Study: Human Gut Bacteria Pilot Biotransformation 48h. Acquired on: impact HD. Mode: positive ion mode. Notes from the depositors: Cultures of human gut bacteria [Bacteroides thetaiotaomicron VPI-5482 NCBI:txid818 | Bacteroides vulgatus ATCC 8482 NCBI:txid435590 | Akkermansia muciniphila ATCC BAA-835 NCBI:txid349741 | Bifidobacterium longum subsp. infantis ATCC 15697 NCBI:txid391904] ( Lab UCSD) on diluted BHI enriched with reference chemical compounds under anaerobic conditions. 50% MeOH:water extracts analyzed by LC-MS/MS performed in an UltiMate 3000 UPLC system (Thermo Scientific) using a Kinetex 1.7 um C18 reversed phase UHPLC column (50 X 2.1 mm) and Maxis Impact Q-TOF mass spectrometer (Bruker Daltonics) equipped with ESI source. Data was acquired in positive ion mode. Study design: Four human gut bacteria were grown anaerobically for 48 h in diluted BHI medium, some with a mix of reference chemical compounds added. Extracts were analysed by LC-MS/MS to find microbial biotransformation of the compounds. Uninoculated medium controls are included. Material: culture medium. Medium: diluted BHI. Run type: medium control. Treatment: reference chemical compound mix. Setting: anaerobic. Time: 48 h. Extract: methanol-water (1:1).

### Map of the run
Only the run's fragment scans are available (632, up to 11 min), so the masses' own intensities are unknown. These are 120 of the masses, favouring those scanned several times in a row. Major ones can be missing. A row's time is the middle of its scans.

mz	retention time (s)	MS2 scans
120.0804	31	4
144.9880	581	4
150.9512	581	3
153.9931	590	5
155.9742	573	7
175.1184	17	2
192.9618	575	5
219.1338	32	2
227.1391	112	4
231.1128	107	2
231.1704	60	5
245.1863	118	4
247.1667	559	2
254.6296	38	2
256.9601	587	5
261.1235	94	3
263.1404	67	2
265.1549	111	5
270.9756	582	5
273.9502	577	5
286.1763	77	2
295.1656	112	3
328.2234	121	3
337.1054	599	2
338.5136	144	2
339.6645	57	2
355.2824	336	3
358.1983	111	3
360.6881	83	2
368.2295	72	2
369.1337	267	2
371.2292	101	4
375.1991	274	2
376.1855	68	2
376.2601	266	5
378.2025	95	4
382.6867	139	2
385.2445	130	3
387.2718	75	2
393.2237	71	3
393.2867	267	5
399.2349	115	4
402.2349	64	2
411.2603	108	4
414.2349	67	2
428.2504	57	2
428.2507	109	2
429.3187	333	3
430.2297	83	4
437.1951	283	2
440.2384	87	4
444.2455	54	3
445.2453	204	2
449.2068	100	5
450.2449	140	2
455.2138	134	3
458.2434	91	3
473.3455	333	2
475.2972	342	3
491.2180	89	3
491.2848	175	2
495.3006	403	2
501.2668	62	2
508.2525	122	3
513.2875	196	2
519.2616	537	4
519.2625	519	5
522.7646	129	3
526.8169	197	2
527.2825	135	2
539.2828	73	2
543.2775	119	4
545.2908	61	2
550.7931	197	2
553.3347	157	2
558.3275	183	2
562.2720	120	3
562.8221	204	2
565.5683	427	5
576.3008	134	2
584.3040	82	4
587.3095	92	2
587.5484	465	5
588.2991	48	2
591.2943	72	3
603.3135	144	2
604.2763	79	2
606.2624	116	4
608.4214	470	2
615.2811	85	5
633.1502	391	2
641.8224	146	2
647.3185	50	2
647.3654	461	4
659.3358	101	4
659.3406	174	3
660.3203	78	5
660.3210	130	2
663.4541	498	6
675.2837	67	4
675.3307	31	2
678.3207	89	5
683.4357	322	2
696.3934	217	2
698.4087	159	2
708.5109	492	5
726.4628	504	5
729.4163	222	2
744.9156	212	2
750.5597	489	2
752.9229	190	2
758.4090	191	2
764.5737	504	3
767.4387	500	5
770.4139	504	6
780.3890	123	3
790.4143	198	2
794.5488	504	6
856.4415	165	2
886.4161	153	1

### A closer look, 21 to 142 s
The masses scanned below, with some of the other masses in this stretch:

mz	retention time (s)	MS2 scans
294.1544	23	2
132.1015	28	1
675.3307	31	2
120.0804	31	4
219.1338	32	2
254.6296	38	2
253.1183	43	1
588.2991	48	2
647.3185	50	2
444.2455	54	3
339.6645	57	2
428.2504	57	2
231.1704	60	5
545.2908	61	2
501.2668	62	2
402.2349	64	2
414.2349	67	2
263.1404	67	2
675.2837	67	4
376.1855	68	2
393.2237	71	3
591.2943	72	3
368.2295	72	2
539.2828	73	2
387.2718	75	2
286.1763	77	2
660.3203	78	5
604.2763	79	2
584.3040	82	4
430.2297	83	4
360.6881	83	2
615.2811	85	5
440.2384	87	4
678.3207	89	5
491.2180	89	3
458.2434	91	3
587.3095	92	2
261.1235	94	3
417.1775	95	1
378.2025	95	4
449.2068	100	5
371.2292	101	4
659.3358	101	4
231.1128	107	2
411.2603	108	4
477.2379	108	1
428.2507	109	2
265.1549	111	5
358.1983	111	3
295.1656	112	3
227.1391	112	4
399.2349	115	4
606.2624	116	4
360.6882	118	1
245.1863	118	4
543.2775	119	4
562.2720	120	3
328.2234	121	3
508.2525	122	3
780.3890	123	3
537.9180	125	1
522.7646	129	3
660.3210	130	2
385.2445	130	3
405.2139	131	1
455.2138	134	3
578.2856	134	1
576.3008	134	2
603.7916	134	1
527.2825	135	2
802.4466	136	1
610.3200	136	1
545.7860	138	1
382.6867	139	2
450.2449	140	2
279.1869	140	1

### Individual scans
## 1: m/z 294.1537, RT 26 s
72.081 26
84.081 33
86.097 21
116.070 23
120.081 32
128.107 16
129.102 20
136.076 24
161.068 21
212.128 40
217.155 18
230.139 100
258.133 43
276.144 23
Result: [M+H]+ of C12H23NO7; a weak lead is CC(C)CC(NC(C=O)C(O)C(O)C(O)CO)C(=O)O or something close to it. Confidence 0.66. Class: Carboxylic acids and derivatives.
Fragment ions:
- 72.081 C4H10N+
- 84.081 C5H10N+
- 86.097 C5H12N+
- 116.070 C5H10NO2+
- 120.081 C8H10N+
- 128.107 C7H14NO+
- 136.076 C8H10NO+
- 212.128 C11H18NO3+
- 230.139 C11H20NO4+
- 258.133 C12H20NO5+
- 276.144 C12H22NO6+
Possible structures for C12H23NO7 [M+H]+ (probability):
- 0.43 CC(C)CC(NC(C=O)C(O)C(O)C(O)CO)C(=O)O
- 0.04 CC(C)CC(NCC(=O)C(O)C(O)C(O)CO)C(=O)O
- 0.03 CC(C)(C)C(N)C(=O)OCC(=O)C(O)C(O)C(O)CO
- 0.50 something else

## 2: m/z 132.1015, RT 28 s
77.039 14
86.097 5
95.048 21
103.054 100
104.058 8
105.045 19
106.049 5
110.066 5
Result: Best ion formula, uncertain: C6H14NO2+. May be an in-source fragment. Much of the strong signal is not assigned to this ion.

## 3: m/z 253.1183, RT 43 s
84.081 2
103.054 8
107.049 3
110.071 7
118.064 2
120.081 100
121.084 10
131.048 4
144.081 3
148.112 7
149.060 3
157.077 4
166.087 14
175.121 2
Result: [M+H]+ of C12H16N2O4; a weak lead is Ser-phe, NC(CO)C(=O)NC(Cc1ccccc1)C(=O)O or something close to it. Confidence 0.66. Class: Carboxylic acids and derivatives.
Fragment ions:
- 103.054 C8H7+
- 120.081 C8H10N+
- 148.112 C10H14N+
- 157.077 C10H9N2+
- 166.087 C9H12NO2+
Possible structures for C12H16N2O4 [M+H]+ (probability):
- 0.39 Ser-phe, NC(CO)C(=O)NC(Cc1ccccc1)C(=O)O
- 0.03 H-Phe-Ser-OH, NC(Cc1ccccc1)C(=O)NC(CO)C(=O)O
- 0.58 something else

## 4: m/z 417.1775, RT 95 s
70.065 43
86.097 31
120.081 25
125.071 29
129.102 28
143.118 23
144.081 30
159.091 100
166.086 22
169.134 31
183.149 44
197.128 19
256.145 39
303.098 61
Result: [M+H]+ of C20H24N4O6; a weak lead is O=C(O)CC(NC(=O)C(Cc1c[nH]c2ccccc12)NC(=O)C1CCCN1)C(=O)O or something close to it. Confidence 0.52.
Fragment ions:
- 70.065 C4H8N+
- 86.097 C5H12N+
- 120.081 C8H10N+
- 125.071 C6H9N2O+
- 143.118 C7H15N2O+
- 144.081 C10H10N+
- 159.091 C10H11N2+
- 166.086 C9H12NO2+
- 169.134 C9H17N2O+
- 183.149 C10H19N2O+
- 197.128 C10H17N2O2+
- 256.145 C15H18N3O+
- 303.098 C15H15N2O5+
Possible structures for C20H24N4O6 [M+H]+ (probability):
- 0.43 O=C(O)CC(NC(=O)C(Cc1c[nH]c2ccccc12)NC(=O)C1CCCN1)C(=O)O
- 0.57 something else

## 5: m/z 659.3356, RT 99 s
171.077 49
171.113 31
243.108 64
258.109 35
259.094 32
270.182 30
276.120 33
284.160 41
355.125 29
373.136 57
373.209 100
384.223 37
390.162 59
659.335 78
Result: C27H47N8O11+; most likely C27H46N8O11 as [M+H]+. No structure assigned. Confidence 0.84.
Fragment ions:
- 171.077 C7H11N2O3+
- 171.113 C8H15N2O2+
- 270.182 C13H24N3O3+
- 284.160 C13H22N3O4+
- 373.136 C14H21N4O8+
- 390.162 C14H24N5O8+
- 659.335 precursor
Possible structures for C27H46N8O11 [M+H]+ (probability):
- 0.16 CCC(C)C(N)C(=O)NCC(=O)NC(C(=O)NC(CC(N)=O)C(=O)NC(CCC(N)=O)C(=O)NC(CCC(=O)O)C(=O)O)C(C)C (in silico)
- 0.84 something else

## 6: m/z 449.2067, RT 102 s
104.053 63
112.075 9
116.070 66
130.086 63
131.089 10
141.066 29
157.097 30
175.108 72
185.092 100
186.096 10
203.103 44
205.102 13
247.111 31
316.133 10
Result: [M+H]+ of C18H32N4O7S; a weak lead is CSCCC(NC(=O)C(NC(=O)C(N)C(C)O)C(C)O)C(=O)N1CCCC1C(=O)O or something close to it. Confidence 0.59. Class: Carboxylic acids and derivatives.
Fragment ions:
- 104.053 C4H10NS+
- 112.075 C6H10NO+
- 116.070 C5H10NO2+
- 130.086 C6H12NO2+
- 141.066 C6H9N2O2+
- 157.097 C7H13N2O2+
- 175.108 C7H15N2O3+
- 185.092 C8H13N2O3+
- 203.103 C8H15N2O4+
- 205.102 C16H13+
- 247.111 C10H19N2O3S+
- 316.133 C13H22N3O4S+

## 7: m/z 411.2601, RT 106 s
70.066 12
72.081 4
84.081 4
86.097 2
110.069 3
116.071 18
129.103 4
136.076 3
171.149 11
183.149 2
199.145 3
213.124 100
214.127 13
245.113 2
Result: Likely CC(C)C(N)C(=O)NC(C(=O)N1CCCC1C(=O)N1CCCC1C(=O)O)C(C)C or a close isomer (C20H34N4O5, [M+H]+). Confidence 0.74. Class: Polypeptides.
Fragment ions:
- 70.066 C4H8N+
- 72.081 C4H10N+
- 84.081 C5H10N+
- 116.071 C5H10NO2+
- 171.149 C9H19N2O+
- 213.124 C10H17N2O3+

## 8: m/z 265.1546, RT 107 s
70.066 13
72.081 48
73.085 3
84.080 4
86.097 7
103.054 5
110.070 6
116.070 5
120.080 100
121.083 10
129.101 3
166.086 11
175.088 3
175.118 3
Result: C14H21N2O3+; most likely C14H20N2O3 as [M+H]+. No structure assigned. Confidence 0.96. Class: Carboxylic acids and derivatives.
Fragment ions:
- 72.081 C4H10N+
- 84.080 C5H10N+
- 86.097 C5H12N+
- 103.054 C8H7+
- 116.070 C5H10NO2+
- 120.080 C8H10N+
- 166.086 C9H12NO2+
Possible structures for C14H20N2O3 [M+H]+ (probability):
- 0.10 Valylphenylalanine, CC(C)C(N)C(=O)NC(Cc1ccccc1)C(=O)O
- 0.90 something else

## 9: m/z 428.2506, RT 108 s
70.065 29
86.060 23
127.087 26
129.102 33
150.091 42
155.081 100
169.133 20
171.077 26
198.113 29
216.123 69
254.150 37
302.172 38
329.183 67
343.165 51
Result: C19H34N5O6+; most likely C19H33N5O6 as [M+H]+. No structure assigned. Confidence 0.76.
Fragment ions:
- 70.065 C4H8N+
- 86.060 C4H8NO+
- 127.087 C6H11N2O+
- 150.091 C9H12NO+
- 155.081 C7H11N2O2+
- 169.133 C9H17N2O+
- 171.077 C7H11N2O3+
- 198.113 C10H16NO3+
- 216.123 C10H18NO4+
- 254.150 C12H20N3O3+
Possible structures for C19H33N5O6 [M+H]+ (probability):
- 0.40 CC(C)C(N)C(=O)N1CCCC1C(=O)NCC(=O)NC(C(=O)NCC(=O)O)C(C)C
- 0.05 CC(C)C(NC(=O)CNC(=O)C(NC(=O)C1CCCN1C(=O)CN)C(C)C)C(=O)O (in silico)
- 0.55 something else

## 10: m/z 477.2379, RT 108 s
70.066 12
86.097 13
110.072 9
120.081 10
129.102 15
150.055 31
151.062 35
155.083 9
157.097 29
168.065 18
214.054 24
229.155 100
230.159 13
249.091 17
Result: C20H37N4O7S+; most likely C20H36N4O7S as [M+H]+. No structure assigned. Confidence 0.84.
Fragment ions:
- 70.066 C4H8N+
- 86.097 C5H12N+
- 110.072 C5H8N3+
- 120.081 C8H10N+
- 150.055 C8H8NO2+
- 151.062 C8H9NO2+•
- 157.097 C7H13N2O2+
- 168.065 C8H10NO3+
- 229.155 C11H21N2O3+

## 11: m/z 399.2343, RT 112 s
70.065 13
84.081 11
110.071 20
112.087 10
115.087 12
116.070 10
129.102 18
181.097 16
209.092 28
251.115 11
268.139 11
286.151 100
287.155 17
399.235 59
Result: C17H31N6O5+; most likely C17H30N6O5 as [M+H]+. No structure assigned. Confidence 0.77.
Fragment ions:
- 70.065 C4H8N+
- 84.081 C5H10N+
- 110.071 C5H8N3+
- 112.087 C5H10N3+
- 115.087 C5H11N2O+
- 116.070 C5H10NO2+
- 181.097 C9H13N2O2+
- 209.092 C10H13N2O3+
- 251.115 C13H17NO4+•
- 286.151 C11H20N5O4+
- 399.235 precursor

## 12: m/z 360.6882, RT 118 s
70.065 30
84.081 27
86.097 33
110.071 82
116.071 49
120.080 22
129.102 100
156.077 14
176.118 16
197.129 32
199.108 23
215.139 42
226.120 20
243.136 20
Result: Fragments with one fitting formula: 120.080 C8H10N+, 116.071 C5H10NO2+, 110.071 C5H8N3+, 86.097 C5H12N+, 84.081 C5H10N+, 70.065 C4H8N+. Commonly read as 120.080 (phenylalanine immonium), 110.071 (histidine immonium), 86.097 (leucine or isoleucine immonium), though other structures fit.

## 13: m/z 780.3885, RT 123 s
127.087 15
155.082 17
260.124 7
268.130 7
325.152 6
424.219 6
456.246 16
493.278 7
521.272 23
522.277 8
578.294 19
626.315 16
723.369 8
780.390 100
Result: C34H54N9O12+; most likely C34H53N9O12 as [M+H]+. No structure assigned. Confidence 0.79.
Fragment ions:
- 127.087 C6H11N2O+
- 155.082 C7H11N2O2+
- 325.152 C15H17N8O+
- 723.369 C32H51N8O11+
- 780.390 precursor
Possible structures for C34H53N9O12 [M+H]+ (probability):
- 0.19 CC(C)C(NC(=O)C1CCCN1C(=O)CNC(=O)C1CC(O)CN1C(=O)C1CCCN1C(=O)CN)C(=O)NCC(=O)N1CCCC1C(=O)NC(CO)C(=O)O (in silico)
- 0.81 something else

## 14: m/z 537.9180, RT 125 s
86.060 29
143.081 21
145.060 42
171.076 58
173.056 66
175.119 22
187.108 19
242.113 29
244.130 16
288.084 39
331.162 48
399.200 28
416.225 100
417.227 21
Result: Fragments with one fitting formula: 173.056 C6H9N2O4+, 171.076 C7H11N2O3+, 145.060 C5H9N2O3+, 143.081 C6H11N2O2+, 86.060 C4H8NO+.

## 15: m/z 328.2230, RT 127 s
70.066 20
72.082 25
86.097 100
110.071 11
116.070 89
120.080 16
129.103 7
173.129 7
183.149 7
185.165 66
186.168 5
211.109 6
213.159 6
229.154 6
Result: C16H30N3O4+; most likely C16H29N3O4 as [M+H]+. No structure assigned. Confidence 0.96.
Fragment ions:
- 70.066 C4H8N+
- 72.082 C4H10N+
- 86.097 C5H12N+
- 110.071 C5H8N3+
- 116.070 C5H10NO2+
- 120.080 C8H10N+
- 173.129 C8H17N2O2+
- 183.149 C10H19N2O+
- 185.165 C10H21N2O+
- 213.159 C11H21N2O2+
- 229.154 C11H21N2O3+
Possible structures for C16H29N3O4 [M+H]+ (probability):
- 0.10 Ile-Val-Pro, CCC(C)C(N)C(=O)NC(C(=O)N1CCCC1C(=O)O)C(C)C
- 0.08 Val-Ile-Pro, CCC(C)C(NC(=O)C(N)C(C)C)C(=O)N1CCCC1C(=O)O
- 0.06 Leu-Val-Pro, CC(C)CC(N)C(=O)NC(C(=O)N1CCCC1C(=O)O)C(C)C
- 0.04 Val-Leu-Pro, CC(C)CC(NC(=O)C(N)C(C)C)C(=O)N1CCCC1C(=O)O
- 0.72 something else

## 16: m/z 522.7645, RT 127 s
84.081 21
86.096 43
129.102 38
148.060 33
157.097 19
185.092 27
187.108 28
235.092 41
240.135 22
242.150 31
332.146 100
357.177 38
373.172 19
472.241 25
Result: Fragments with one fitting formula: 157.097 C7H13N2O2+, 86.096 C5H12N+, 84.081 C5H10N+. Commonly read as 86.096 (leucine or isoleucine immonium), 84.081 (lysine or pipecolate immonium), though other structures fit.

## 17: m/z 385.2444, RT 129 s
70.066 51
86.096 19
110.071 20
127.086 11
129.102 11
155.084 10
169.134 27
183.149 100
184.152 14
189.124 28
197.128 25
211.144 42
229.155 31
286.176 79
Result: C18H33N4O5+; most likely C18H32N4O5 as [M+H]+. No structure assigned. Confidence 0.89. Class: Polypeptides.
Fragment ions:
- 70.066 C4H8N+
- 86.096 C5H12N+
- 110.071 C5H8N3+
- 127.086 C6H11N2O+
- 169.134 C9H17N2O+
- 183.149 C10H19N2O+
- 189.124 C8H17N2O3+
- 197.128 C10H17N2O2+
- 211.144 C11H19N2O2+
- 229.155 C11H21N2O3+
- 286.176 C13H24N3O4+

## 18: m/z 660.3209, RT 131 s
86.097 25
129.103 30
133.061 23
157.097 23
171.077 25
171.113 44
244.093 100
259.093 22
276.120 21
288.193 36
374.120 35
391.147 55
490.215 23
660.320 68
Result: C27H46N7O12+; most likely C27H45N7O12 as [M+H]+. No structure assigned. Confidence 0.79.
Fragment ions:
- 86.097 C5H12N+
- 133.061 C4H9N2O3+
- 157.097 C7H13N2O2+
- 171.077 C7H11N2O3+
- 171.113 C8H15N2O2+
- 374.120 C14H20N3O9+
- 391.147 C14H23N4O9+
- 490.215 C19H32N5O10+
- 660.320 precursor

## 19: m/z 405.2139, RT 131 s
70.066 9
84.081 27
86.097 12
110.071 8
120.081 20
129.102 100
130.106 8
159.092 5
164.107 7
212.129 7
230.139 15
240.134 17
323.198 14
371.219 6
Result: [M+H-H2O]+ of C20H30N4O6; a weak lead is Glu-Lys-Phe, NCCCCC(NC(=O)C(N)CCC(=O)O)C(=O)NC(Cc1ccccc1)C(=O)O or something close to it. Confidence 0.50.
Fragment ions:
- 70.066 C4H8N+
- 84.081 C5H10N+
- 86.097 C5H12N+
- 110.071 C5H8N3+
- 120.081 C8H10N+
- 159.092 C10H11N2+
- 164.107 C10H14NO+
- 212.129 C11H18NO3+
- 230.139 C11H20NO4+
- 240.134 C11H18N3O3+
- 323.198 C17H27N2O4+
Possible structures for C20H30N4O6 [M+H-H2O]+ (probability):
- 0.18 Glu-Lys-Phe, NCCCCC(NC(=O)C(N)CCC(=O)O)C(=O)NC(Cc1ccccc1)C(=O)O
- 0.82 something else

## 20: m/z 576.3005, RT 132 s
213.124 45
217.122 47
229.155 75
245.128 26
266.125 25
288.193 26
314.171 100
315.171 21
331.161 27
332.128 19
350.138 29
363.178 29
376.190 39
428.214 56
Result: Best ion formula, uncertain: C23H42N7O10+. The call may need more than this one scan. Confidence 0.65.
Fragment ions:
- 213.124 C10H17N2O3+
- 217.122 C14H17O2+
- 229.155 C11H21N2O3+
- 245.128 C14H17N2O2+
- 266.125 C11H16N5O3+
- 315.171 C18H23N2O3+
- 428.214 C18H30N5O7+

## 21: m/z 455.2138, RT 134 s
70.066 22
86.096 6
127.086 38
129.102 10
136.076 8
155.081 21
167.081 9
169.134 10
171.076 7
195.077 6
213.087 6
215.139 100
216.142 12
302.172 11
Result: Best ion formula, uncertain: C20H31N4O8+. Confidence 0.55.
Fragment ions:
- 70.066 C4H8N+
- 86.096 C5H12N+
- 127.086 C6H11N2O+
- 136.076 C8H10NO+
- 155.081 C7H11N2O2+
- 167.081 C8H11N2O2+
- 169.134 C9H17N2O+
- 171.076 C7H11N2O3+
- 195.077 C9H11N2O3+
- 213.087 C9H13N2O4+
- 215.139 C10H19N2O3+
Possible structures for C20H30N4O8 [M+H]+ (probability):
- 0.11 CC(C)C(NC(=O)C1CCCN1C(=O)C(CCC(=O)O)NC(=O)C1CCC(=O)N1)C(=O)O (in silico)
- 0.89 something else

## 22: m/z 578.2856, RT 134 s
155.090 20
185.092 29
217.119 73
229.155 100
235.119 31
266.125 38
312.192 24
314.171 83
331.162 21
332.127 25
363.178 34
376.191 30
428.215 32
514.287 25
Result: Best ion formula, uncertain: C24H44N5O9S+. This scan alone may not settle the call. Confidence 0.69.
Fragment ions:
- 185.092 C8H13N2O3+
- 229.155 C11H21N2O3+
- 235.119 C11H15N4O2+
- 266.125 C11H16N5O3+
- 312.192 C15H26N3O4+
- 314.171 C14H24N3O5+
- 332.127 C13H22N3O5S+
- 376.191 C16H30N3O5S+
- 428.215 C18H30N5O7+
- 514.287 C23H40N5O8+

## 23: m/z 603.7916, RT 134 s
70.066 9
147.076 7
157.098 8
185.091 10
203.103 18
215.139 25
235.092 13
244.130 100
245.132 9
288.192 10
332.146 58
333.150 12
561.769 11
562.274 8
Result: Fragments with one fitting formula: 147.076 C5H11N2O3+.

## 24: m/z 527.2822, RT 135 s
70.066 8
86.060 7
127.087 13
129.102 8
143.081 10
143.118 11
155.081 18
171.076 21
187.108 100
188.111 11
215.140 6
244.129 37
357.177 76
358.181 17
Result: C23H39N6O8+; most likely C23H38N6O8 as [M+H]+. No structure assigned. Confidence 0.75.
Fragment ions:
- 70.066 C4H8N+
- 86.060 C4H8NO+
- 127.087 C6H11N2O+
- 143.081 C6H11N2O2+
- 143.118 C7H15N2O+
- 155.081 C7H11N2O2+
- 171.076 C7H11N2O3+
- 187.108 C8H15N2O3+
- 215.140 C10H19N2O3+
- 244.129 C10H18N3O4+
- 357.177 C15H25N4O6+

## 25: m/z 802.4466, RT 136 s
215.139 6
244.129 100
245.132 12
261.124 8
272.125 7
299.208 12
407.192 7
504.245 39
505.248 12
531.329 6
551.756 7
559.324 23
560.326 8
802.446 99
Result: [M+H]+ of C38H59N9O10; a weak lead is CC(NC(=O)C(N)CCCCN)C(=O)NC(C(=O)N1CCCC1C(=O)NC(Cc1ccc(O)cc1)C(=O)N1CCCC1C(=O)NC(CCC(N)=O)C(=O)O)C(C)C or something close to it. Confidence 0.51. Class: Carboxylic acids and derivatives.
Fragment ions:
- 215.139 C10H19N2O3+
- 261.124 C14H17N2O3+
- 299.208 C14H27N4O3+
- 504.245 C24H34N5O7+
- 802.446 precursor

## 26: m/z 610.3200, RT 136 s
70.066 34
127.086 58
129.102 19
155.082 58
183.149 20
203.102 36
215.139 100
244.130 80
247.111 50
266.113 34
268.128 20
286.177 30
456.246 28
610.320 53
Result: Fragments with one fitting formula: 155.082 C7H11N2O2+, 70.066 C4H8N+. Commonly read as 70.066 (proline immonium), though other structures fit.

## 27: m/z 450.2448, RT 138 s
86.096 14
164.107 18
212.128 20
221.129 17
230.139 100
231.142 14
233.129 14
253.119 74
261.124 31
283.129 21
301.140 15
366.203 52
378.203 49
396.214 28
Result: Probably not a sample metabolite as such: magnesium adduct ion, MgC18H39N4O5Cl+. Confidence 0.74.

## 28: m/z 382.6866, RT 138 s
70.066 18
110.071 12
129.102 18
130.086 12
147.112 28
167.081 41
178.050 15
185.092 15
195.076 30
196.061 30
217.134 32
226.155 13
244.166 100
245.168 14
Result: Fragments with one fitting formula: 167.081 C8H11N2O2+, 147.112 C6H15N2O2+, 110.071 C5H8N3+, 70.066 C4H8N+. Commonly read as 70.066 (proline immonium), though other structures fit.

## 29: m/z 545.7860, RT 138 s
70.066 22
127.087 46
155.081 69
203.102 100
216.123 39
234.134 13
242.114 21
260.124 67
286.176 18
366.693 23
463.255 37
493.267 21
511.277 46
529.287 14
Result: Fragments with one fitting formula: 155.081 C7H11N2O2+, 127.087 C6H11N2O+, 70.066 C4H8N+. Commonly read as 70.066 (proline immonium), though other structures fit.

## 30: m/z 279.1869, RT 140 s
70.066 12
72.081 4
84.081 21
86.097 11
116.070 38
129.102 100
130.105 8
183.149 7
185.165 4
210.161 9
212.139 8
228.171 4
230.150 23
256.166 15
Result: Fragments with one fitting formula: 86.097 C5H12N+, 84.081 C5H10N+, 70.066 C4H8N+. Commonly read as 84.081 (lysine or pipecolate immonium), though other structures fit.

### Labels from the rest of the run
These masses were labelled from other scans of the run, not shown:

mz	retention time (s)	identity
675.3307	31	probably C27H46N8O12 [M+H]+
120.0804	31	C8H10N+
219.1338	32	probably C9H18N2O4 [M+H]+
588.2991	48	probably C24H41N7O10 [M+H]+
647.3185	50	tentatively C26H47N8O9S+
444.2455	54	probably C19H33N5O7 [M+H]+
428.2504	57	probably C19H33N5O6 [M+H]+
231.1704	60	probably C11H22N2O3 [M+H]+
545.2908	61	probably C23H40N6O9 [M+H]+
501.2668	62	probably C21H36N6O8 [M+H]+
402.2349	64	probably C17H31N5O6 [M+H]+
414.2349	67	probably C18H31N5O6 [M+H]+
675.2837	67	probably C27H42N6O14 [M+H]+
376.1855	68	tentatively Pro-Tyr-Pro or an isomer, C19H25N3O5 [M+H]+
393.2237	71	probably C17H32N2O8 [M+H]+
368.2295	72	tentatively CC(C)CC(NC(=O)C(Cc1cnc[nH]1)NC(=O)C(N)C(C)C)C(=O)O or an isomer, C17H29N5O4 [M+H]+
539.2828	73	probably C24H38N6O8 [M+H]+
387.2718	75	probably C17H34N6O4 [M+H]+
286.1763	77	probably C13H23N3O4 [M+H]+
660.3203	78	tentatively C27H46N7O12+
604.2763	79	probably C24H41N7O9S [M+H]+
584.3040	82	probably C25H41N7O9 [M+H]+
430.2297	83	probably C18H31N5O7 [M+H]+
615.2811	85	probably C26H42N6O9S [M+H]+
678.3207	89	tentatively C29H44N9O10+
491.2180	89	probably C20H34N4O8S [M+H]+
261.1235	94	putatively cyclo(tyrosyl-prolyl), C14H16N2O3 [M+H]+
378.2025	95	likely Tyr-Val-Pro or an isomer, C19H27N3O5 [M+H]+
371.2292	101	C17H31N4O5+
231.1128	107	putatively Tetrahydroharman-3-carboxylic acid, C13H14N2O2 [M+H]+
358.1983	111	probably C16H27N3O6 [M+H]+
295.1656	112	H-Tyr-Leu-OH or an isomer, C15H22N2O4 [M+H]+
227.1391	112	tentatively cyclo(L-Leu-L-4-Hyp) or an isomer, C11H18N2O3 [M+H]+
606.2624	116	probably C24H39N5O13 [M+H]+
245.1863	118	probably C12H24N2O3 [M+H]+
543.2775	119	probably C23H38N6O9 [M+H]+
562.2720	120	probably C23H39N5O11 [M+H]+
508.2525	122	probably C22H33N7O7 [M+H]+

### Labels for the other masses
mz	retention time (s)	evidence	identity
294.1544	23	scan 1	tentatively CC(C)CC(NC(C=O)C(O)C(O)C(O)CO)C(=O)O or an isomer, C12H23NO7 [M+H]+
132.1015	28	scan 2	tentatively C6H14NO2+ (the spectrum may be mixed)
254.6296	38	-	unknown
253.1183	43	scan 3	tentatively Ser-phe or an isomer, C12H16N2O4 [M+H]+
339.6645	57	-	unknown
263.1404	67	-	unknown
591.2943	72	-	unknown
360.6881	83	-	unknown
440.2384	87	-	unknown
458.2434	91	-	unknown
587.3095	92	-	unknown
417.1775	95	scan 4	tentatively O=C(O)CC(NC(=O)C(Cc1c[nH]c2ccccc12)NC(=O)C1CCCN1)C(=O)O or an isomer, C20H24N4O6 [M+H]+
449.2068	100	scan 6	tentatively CSCCC(NC(=O)C(NC(=O)C(N)C(C)O)C(C)O)C(=O)N1CCCC1C(=O)O or an isomer, C18H32N4O7S [M+H]+
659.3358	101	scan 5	probably C27H46N8O11 [M+H]+
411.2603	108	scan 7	likely CC(C)C(N)C(=O)NC(C(=O)N1CCCC1C(=O)N1CCCC1C(=O)O)C(C)C or an isomer, C20H34N4O5 [M+H]+
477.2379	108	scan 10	probably C20H36N4O7S [M+H]+
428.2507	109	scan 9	probably C19H33N5O6 [M+H]+
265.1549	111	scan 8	probably C14H20N2O3 [M+H]+
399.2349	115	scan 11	probably C17H30N6O5 [M+H]+
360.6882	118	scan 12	unknown
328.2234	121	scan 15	probably C16H29N3O4 [M+H]+
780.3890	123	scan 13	probably C34H53N9O12 [M+H]+
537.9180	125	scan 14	unknown
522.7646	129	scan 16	unknown
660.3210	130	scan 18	probably C27H45N7O12 [M+H]+
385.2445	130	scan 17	probably C18H32N4O5 [M+H]+
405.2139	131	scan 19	tentatively Glu-Lys-Phe or an isomer, C20H30N4O6 [M+H-H2O]+
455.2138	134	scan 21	tentatively C20H31N4O8+
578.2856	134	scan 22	tentatively C24H44N5O9S+
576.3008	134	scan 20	tentatively C23H42N7O10+
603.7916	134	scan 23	unknown
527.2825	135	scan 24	probably C23H38N6O8 [M+H]+
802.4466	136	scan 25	tentatively CC(NC(=O)C(N)CCCCN)C(=O)NC(C(=O)N1CCCC1C(=O)NC(Cc1ccc(O)cc1)C(=O)N1CCCC1C(=O)NC(CCC(N)=O)C(=O)O)C(C)C or an isomer, C38H59N9O10 [M+H]+
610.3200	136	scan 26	unknown
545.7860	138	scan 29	unknown
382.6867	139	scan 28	unknown
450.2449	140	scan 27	probably a magnesium adduct ion
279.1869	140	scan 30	unknown